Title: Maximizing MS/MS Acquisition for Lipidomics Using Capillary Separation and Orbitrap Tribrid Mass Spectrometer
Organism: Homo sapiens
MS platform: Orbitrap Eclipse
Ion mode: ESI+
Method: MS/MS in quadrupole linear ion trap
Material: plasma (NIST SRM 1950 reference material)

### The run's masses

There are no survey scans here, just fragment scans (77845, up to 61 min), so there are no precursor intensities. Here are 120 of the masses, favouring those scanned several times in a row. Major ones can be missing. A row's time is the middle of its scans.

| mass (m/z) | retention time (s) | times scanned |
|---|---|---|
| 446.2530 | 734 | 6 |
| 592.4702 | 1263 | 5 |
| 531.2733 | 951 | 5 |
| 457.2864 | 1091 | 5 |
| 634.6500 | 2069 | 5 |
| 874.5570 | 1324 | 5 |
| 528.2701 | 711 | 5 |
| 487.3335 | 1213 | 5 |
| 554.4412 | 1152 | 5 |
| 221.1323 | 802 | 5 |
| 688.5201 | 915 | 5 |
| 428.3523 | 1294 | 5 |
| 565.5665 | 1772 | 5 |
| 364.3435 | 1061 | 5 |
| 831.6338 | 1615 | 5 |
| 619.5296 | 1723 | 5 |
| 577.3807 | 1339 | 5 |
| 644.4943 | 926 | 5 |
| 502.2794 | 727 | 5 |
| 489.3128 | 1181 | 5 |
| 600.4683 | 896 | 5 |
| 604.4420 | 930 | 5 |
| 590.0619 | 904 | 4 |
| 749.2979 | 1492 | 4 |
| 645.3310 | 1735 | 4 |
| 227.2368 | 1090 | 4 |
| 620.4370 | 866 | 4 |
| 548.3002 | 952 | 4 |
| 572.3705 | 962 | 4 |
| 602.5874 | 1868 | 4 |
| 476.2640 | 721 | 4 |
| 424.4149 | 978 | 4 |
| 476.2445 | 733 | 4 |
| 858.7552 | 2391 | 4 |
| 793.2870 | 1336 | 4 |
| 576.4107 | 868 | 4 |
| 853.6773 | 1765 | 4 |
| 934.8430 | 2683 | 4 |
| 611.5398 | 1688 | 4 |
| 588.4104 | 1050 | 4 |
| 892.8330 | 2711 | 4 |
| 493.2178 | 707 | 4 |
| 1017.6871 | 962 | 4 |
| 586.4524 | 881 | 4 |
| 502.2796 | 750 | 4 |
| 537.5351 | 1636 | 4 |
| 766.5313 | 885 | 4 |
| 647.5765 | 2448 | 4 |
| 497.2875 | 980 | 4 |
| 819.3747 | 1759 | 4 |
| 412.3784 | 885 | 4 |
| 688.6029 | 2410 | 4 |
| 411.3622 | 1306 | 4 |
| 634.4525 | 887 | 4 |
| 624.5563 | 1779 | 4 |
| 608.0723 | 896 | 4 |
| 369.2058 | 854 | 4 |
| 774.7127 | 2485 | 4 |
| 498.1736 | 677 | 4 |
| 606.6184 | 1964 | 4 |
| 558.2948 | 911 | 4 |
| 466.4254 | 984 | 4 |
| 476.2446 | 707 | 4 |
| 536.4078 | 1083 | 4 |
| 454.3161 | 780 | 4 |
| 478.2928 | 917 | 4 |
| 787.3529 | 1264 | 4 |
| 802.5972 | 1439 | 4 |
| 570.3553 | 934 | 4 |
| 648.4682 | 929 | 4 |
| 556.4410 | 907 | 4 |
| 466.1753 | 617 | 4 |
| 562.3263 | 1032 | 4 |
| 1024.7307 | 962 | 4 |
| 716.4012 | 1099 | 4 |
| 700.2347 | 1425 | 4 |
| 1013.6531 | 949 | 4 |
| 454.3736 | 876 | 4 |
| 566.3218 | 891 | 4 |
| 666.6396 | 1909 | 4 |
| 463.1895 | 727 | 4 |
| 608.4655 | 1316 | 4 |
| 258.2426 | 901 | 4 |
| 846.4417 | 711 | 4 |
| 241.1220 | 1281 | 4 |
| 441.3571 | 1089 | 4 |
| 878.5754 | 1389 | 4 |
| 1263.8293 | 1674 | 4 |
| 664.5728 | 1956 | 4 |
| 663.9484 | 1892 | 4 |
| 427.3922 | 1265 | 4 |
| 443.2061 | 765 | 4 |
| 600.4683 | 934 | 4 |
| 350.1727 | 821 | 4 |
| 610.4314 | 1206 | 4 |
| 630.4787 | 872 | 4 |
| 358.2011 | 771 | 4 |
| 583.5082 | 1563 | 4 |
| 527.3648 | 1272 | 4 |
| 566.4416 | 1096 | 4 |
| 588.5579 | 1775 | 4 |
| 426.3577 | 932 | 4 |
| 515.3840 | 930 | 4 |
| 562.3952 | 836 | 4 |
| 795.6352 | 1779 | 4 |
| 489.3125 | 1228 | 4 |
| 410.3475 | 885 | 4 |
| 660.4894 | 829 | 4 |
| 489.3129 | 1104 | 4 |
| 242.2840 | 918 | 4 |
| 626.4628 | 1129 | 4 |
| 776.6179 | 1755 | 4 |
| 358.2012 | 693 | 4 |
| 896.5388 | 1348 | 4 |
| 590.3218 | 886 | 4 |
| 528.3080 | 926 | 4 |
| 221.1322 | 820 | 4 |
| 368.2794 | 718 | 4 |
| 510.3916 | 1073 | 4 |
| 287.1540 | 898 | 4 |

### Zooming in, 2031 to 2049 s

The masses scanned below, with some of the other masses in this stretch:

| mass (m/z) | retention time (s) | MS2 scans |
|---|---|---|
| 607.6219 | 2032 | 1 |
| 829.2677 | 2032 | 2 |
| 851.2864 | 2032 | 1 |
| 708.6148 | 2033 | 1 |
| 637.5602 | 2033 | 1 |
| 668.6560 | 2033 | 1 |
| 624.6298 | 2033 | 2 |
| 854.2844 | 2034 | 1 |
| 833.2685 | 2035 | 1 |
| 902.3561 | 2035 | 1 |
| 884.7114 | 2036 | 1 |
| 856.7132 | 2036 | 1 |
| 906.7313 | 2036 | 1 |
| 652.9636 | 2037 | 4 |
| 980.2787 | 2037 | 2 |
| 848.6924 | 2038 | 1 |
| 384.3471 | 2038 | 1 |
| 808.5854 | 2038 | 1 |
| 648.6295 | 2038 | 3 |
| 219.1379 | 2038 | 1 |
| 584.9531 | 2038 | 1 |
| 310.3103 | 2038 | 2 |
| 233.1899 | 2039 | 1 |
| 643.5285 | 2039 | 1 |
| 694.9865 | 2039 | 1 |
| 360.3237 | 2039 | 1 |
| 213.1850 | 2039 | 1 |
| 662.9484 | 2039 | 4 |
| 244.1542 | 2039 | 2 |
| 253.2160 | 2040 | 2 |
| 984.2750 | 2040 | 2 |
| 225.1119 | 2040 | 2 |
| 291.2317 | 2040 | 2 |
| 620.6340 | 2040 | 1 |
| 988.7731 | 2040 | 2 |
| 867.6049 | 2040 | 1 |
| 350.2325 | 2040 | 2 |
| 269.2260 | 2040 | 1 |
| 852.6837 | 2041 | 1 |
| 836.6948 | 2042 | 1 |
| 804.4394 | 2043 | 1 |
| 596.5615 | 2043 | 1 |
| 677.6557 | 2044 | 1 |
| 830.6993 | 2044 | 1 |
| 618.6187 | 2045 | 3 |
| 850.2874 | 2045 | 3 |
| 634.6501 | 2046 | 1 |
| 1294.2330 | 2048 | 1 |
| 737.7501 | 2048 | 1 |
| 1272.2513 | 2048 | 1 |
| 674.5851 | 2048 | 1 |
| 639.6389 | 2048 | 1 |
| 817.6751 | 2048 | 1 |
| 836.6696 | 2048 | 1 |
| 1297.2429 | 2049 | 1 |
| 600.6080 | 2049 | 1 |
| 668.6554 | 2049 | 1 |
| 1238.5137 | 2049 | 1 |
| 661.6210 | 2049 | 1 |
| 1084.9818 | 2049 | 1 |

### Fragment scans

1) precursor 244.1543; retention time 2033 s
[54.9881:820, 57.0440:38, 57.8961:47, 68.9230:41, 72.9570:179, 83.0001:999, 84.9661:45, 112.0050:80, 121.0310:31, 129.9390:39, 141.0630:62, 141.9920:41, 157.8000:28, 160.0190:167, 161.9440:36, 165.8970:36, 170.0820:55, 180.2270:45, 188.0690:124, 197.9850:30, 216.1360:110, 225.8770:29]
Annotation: Tentative composition C12H22NO4+.

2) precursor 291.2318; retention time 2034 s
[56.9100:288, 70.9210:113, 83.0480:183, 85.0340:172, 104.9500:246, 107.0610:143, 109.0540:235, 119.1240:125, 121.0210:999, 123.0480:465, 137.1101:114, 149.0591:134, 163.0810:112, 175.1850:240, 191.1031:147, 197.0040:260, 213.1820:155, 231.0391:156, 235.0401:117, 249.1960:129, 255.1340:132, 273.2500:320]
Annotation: Tentative composition C19H31O2+. Some main peaks are unassigned, so the spectrum may be mixed.

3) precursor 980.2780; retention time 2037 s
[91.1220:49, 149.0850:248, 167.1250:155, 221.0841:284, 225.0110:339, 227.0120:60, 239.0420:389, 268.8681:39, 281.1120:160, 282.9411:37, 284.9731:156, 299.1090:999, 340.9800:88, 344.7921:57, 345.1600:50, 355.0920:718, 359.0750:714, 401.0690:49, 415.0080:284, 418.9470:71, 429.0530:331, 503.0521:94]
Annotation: Reads as siloxane background ion. This scan alone may not settle the call.

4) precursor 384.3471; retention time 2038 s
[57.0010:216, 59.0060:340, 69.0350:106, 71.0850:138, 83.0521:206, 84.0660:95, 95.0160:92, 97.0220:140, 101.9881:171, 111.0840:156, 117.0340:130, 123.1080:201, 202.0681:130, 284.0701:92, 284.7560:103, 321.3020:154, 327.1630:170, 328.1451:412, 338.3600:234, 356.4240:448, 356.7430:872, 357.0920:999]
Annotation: Tentative composition C23H46NO3+. Some main peaks are unassigned, so the spectrum may be mixed.

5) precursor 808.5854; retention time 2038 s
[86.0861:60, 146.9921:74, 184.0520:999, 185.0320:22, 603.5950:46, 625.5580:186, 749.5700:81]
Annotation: Tentative composition C46H83NO8P+.

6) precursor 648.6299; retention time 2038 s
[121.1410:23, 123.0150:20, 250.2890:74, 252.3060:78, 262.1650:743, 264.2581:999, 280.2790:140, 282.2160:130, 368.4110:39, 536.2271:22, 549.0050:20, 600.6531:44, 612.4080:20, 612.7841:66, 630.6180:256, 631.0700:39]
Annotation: Mass differences fit H2O to 630.6180. Tentative composition C42H82NO3+. Some main peaks are unassigned, so the spectrum may be mixed.

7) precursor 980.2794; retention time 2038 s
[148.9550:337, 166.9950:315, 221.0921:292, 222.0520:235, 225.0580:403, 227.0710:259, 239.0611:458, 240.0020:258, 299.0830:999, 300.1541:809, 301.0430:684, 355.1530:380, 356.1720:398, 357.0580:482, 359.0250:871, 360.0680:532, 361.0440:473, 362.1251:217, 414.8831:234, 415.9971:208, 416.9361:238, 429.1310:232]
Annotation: Reads as siloxane background ion. This scan alone may not settle the call.

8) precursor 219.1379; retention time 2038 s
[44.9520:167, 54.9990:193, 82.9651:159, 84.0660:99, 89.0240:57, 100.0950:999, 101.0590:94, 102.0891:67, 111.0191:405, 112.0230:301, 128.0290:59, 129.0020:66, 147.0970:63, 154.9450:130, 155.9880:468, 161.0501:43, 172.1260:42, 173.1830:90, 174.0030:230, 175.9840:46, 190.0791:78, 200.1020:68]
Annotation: No confident formula. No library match.

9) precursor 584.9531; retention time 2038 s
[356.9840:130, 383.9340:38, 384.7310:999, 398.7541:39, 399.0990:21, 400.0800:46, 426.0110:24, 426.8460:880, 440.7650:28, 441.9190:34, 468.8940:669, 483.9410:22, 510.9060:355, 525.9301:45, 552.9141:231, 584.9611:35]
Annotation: Reads as inorganic or metal-containing ion.

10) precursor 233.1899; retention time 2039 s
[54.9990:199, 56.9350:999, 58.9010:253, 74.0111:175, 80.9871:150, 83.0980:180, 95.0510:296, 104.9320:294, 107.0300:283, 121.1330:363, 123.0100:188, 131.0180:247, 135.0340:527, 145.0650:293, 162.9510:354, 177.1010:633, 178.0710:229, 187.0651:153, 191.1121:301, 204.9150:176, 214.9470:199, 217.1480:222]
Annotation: Tentative composition C16H25O+. Some main peaks are unassigned, so the spectrum may be mixed.

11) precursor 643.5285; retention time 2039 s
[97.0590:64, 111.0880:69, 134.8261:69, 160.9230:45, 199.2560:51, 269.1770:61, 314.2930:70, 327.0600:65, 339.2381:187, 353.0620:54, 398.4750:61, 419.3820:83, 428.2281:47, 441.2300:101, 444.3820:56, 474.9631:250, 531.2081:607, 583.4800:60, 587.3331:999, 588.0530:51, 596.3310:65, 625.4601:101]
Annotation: Tentative composition C39H72NaO5+. This ion alone may not settle the call.

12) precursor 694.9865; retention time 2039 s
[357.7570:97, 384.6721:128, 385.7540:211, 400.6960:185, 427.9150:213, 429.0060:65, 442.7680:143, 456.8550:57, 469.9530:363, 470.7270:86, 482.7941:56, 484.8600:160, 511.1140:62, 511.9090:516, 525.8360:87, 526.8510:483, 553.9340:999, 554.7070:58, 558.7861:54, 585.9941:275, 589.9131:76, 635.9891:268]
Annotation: Reads as inorganic or metal-containing ion.

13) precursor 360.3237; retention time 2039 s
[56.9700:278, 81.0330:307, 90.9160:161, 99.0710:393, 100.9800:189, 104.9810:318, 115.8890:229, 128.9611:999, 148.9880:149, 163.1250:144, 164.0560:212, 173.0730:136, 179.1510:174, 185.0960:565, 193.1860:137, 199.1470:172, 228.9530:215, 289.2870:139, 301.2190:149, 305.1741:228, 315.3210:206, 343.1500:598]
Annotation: No confident formula. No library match.

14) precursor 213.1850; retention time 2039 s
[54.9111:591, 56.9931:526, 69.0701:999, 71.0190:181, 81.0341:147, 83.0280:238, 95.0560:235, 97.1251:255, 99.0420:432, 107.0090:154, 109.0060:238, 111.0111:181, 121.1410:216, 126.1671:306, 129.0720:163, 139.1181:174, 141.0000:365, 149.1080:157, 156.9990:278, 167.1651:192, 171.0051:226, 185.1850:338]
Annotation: Tentative composition C13H25O2+. Some main peaks are unassigned, so the spectrum may be mixed.

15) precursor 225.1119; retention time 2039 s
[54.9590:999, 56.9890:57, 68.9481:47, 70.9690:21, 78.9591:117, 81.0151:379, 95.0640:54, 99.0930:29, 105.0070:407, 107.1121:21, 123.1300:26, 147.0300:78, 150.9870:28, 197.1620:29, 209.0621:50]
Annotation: Ion formula C12H17O4+; adduct and structure open. This scan alone may not settle the call.

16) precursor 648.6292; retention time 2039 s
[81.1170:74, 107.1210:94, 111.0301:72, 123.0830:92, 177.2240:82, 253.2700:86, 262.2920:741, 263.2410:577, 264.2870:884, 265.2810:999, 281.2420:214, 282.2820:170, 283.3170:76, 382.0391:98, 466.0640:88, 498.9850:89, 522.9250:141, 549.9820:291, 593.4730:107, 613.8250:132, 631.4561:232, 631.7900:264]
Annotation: Tentative composition C42H82NO3+. Some main peaks are unassigned, so the spectrum may be mixed.

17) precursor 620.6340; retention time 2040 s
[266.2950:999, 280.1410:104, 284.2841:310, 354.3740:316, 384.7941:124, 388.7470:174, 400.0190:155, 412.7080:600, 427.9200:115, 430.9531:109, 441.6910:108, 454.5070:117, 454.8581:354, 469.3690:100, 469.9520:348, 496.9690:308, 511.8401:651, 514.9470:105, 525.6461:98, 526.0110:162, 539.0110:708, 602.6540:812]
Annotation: Tentative composition C41H82NO2+. Some main peaks are unassigned, so the spectrum may be mixed.

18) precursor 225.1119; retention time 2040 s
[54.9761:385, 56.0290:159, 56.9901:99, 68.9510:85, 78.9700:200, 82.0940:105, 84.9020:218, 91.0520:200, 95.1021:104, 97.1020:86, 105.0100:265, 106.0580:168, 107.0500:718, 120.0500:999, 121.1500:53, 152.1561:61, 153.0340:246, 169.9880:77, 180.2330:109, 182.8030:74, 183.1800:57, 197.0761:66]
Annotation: Ion formula C12H17O4+; adduct and structure open. This scan alone may not settle the call. Some main peaks are unassigned, so the spectrum may be mixed.

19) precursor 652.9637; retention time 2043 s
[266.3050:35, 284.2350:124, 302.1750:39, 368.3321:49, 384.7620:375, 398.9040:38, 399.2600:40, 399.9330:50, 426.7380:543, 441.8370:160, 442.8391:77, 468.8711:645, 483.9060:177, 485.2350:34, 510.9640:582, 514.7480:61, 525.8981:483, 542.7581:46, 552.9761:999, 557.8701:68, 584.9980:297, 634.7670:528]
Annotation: Reads as inorganic or metal-containing ion.

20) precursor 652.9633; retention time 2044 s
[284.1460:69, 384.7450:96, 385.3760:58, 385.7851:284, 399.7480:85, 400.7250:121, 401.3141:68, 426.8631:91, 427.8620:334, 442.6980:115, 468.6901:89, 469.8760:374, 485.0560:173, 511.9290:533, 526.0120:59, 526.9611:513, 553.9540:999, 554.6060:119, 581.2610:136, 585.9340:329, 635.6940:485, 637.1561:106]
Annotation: Reads as inorganic or metal-containing ion.

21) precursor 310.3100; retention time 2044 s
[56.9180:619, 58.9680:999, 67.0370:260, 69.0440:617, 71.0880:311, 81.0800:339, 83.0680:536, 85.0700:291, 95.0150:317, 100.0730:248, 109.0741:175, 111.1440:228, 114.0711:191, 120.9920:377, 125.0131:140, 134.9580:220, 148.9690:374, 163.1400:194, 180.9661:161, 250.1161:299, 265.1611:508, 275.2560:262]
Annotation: Tentative composition C20H40NO+. This scan alone may not settle the call. Some main peaks are unassigned, so the spectrum may be mixed.

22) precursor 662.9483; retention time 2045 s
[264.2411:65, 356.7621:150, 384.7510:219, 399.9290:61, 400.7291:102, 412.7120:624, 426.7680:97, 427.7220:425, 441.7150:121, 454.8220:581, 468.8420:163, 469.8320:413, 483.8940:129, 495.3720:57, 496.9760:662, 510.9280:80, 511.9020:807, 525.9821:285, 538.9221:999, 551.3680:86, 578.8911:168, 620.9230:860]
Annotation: Reads as inorganic or metal-containing ion.

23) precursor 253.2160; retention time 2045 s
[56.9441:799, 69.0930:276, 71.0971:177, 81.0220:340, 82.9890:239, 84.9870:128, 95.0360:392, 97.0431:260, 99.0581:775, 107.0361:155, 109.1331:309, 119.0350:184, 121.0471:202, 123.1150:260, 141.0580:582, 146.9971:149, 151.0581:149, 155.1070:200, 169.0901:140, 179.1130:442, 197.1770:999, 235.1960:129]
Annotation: No confident formula. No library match.

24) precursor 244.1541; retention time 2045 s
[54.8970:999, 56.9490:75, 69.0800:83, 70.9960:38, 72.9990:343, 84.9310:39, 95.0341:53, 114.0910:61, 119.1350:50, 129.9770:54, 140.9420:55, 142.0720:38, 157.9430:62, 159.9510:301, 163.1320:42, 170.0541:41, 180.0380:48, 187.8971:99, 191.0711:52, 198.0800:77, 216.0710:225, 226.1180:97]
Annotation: Tentative composition C12H22NO4+. Some main peaks are unassigned, so the spectrum may be mixed.

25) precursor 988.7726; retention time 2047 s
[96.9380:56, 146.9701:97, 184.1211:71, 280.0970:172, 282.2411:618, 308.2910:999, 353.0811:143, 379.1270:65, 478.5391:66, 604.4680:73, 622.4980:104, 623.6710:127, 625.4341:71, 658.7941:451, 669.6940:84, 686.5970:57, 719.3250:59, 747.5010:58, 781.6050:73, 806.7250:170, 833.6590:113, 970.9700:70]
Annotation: Tentative composition C59H107NO8P+.

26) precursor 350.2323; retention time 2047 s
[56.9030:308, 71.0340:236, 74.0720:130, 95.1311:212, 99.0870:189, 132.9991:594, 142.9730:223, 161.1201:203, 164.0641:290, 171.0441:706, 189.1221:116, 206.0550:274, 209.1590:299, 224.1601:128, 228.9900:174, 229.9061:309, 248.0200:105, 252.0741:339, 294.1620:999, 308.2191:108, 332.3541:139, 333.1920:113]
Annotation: Tentative composition C20H32NO4+. This scan alone may not settle the call. Some main peaks are unassigned, so the spectrum may be mixed.

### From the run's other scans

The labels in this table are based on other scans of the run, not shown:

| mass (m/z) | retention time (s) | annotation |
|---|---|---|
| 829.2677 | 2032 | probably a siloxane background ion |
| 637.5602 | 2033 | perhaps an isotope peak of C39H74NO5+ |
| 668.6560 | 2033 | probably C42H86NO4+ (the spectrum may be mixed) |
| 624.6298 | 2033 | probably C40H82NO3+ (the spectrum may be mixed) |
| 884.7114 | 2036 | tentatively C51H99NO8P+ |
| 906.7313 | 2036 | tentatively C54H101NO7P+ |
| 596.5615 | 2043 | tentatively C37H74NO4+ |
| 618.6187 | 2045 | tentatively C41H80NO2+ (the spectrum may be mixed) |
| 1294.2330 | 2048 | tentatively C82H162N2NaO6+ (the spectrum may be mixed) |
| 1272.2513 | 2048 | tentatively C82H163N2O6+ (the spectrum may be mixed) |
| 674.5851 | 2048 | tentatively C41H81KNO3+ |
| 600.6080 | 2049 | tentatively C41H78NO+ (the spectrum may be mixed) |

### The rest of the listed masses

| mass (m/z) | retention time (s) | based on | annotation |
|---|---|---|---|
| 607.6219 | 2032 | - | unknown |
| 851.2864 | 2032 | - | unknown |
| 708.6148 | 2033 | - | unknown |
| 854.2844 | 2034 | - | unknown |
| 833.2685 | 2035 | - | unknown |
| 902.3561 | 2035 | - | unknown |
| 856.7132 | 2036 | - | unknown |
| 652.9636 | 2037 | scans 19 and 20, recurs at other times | probably an inorganic or metal-containing ion (perhaps background, or a peak's tail) |
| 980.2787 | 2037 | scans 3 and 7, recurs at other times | probably a siloxane background ion (perhaps background, or a peak's tail) |
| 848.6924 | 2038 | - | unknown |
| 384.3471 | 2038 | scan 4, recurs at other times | tentatively C23H46NO3+ (the spectrum may be mixed) (perhaps background, or a peak's tail) |
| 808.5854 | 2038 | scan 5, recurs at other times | tentatively C46H83NO8P+ (perhaps background, or a peak's tail) |
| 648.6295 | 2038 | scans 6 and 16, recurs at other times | tentatively C42H82NO3+ (the spectrum may be mixed) (perhaps background, or a peak's tail) |
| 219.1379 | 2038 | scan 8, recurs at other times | unknown (perhaps background, or a peak's tail) |
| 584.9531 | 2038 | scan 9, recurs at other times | probably an inorganic or metal-containing ion (perhaps background, or a peak's tail) |
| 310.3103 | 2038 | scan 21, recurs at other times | tentatively C20H40NO+ (the spectrum may be mixed) (perhaps background, or a peak's tail) |
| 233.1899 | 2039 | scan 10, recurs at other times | tentatively C16H25O+ (the spectrum may be mixed) (perhaps background, or a peak's tail) |
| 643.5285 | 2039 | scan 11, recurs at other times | tentatively C39H72NaO5+ (perhaps background, or a peak's tail) |
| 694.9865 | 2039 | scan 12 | probably an inorganic or metal-containing ion |
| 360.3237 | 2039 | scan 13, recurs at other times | unknown (perhaps background, or a peak's tail) |
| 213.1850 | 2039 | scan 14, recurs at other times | tentatively C13H25O2+ (the spectrum may be mixed) (perhaps background, or a peak's tail) |
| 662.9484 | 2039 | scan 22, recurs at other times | probably an inorganic or metal-containing ion (perhaps background, or a peak's tail) |
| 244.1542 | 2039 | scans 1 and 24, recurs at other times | tentatively C12H22NO4+ (perhaps background, or a peak's tail) |
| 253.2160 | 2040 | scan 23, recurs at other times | unknown (perhaps background, or a peak's tail) |
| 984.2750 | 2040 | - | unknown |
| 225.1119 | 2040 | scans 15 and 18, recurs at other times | probably C12H17O4+ (perhaps background, or a peak's tail) |
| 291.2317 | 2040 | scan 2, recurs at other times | tentatively C19H31O2+ (the spectrum may be mixed) (perhaps background, or a peak's tail) |
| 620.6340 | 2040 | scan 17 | tentatively C41H82NO2+ (the spectrum may be mixed) |
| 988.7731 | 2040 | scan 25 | tentatively C59H107NO8P+ |
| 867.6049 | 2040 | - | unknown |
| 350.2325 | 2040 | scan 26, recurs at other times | tentatively C20H32NO4+ (the spectrum may be mixed) (perhaps background, or a peak's tail) |
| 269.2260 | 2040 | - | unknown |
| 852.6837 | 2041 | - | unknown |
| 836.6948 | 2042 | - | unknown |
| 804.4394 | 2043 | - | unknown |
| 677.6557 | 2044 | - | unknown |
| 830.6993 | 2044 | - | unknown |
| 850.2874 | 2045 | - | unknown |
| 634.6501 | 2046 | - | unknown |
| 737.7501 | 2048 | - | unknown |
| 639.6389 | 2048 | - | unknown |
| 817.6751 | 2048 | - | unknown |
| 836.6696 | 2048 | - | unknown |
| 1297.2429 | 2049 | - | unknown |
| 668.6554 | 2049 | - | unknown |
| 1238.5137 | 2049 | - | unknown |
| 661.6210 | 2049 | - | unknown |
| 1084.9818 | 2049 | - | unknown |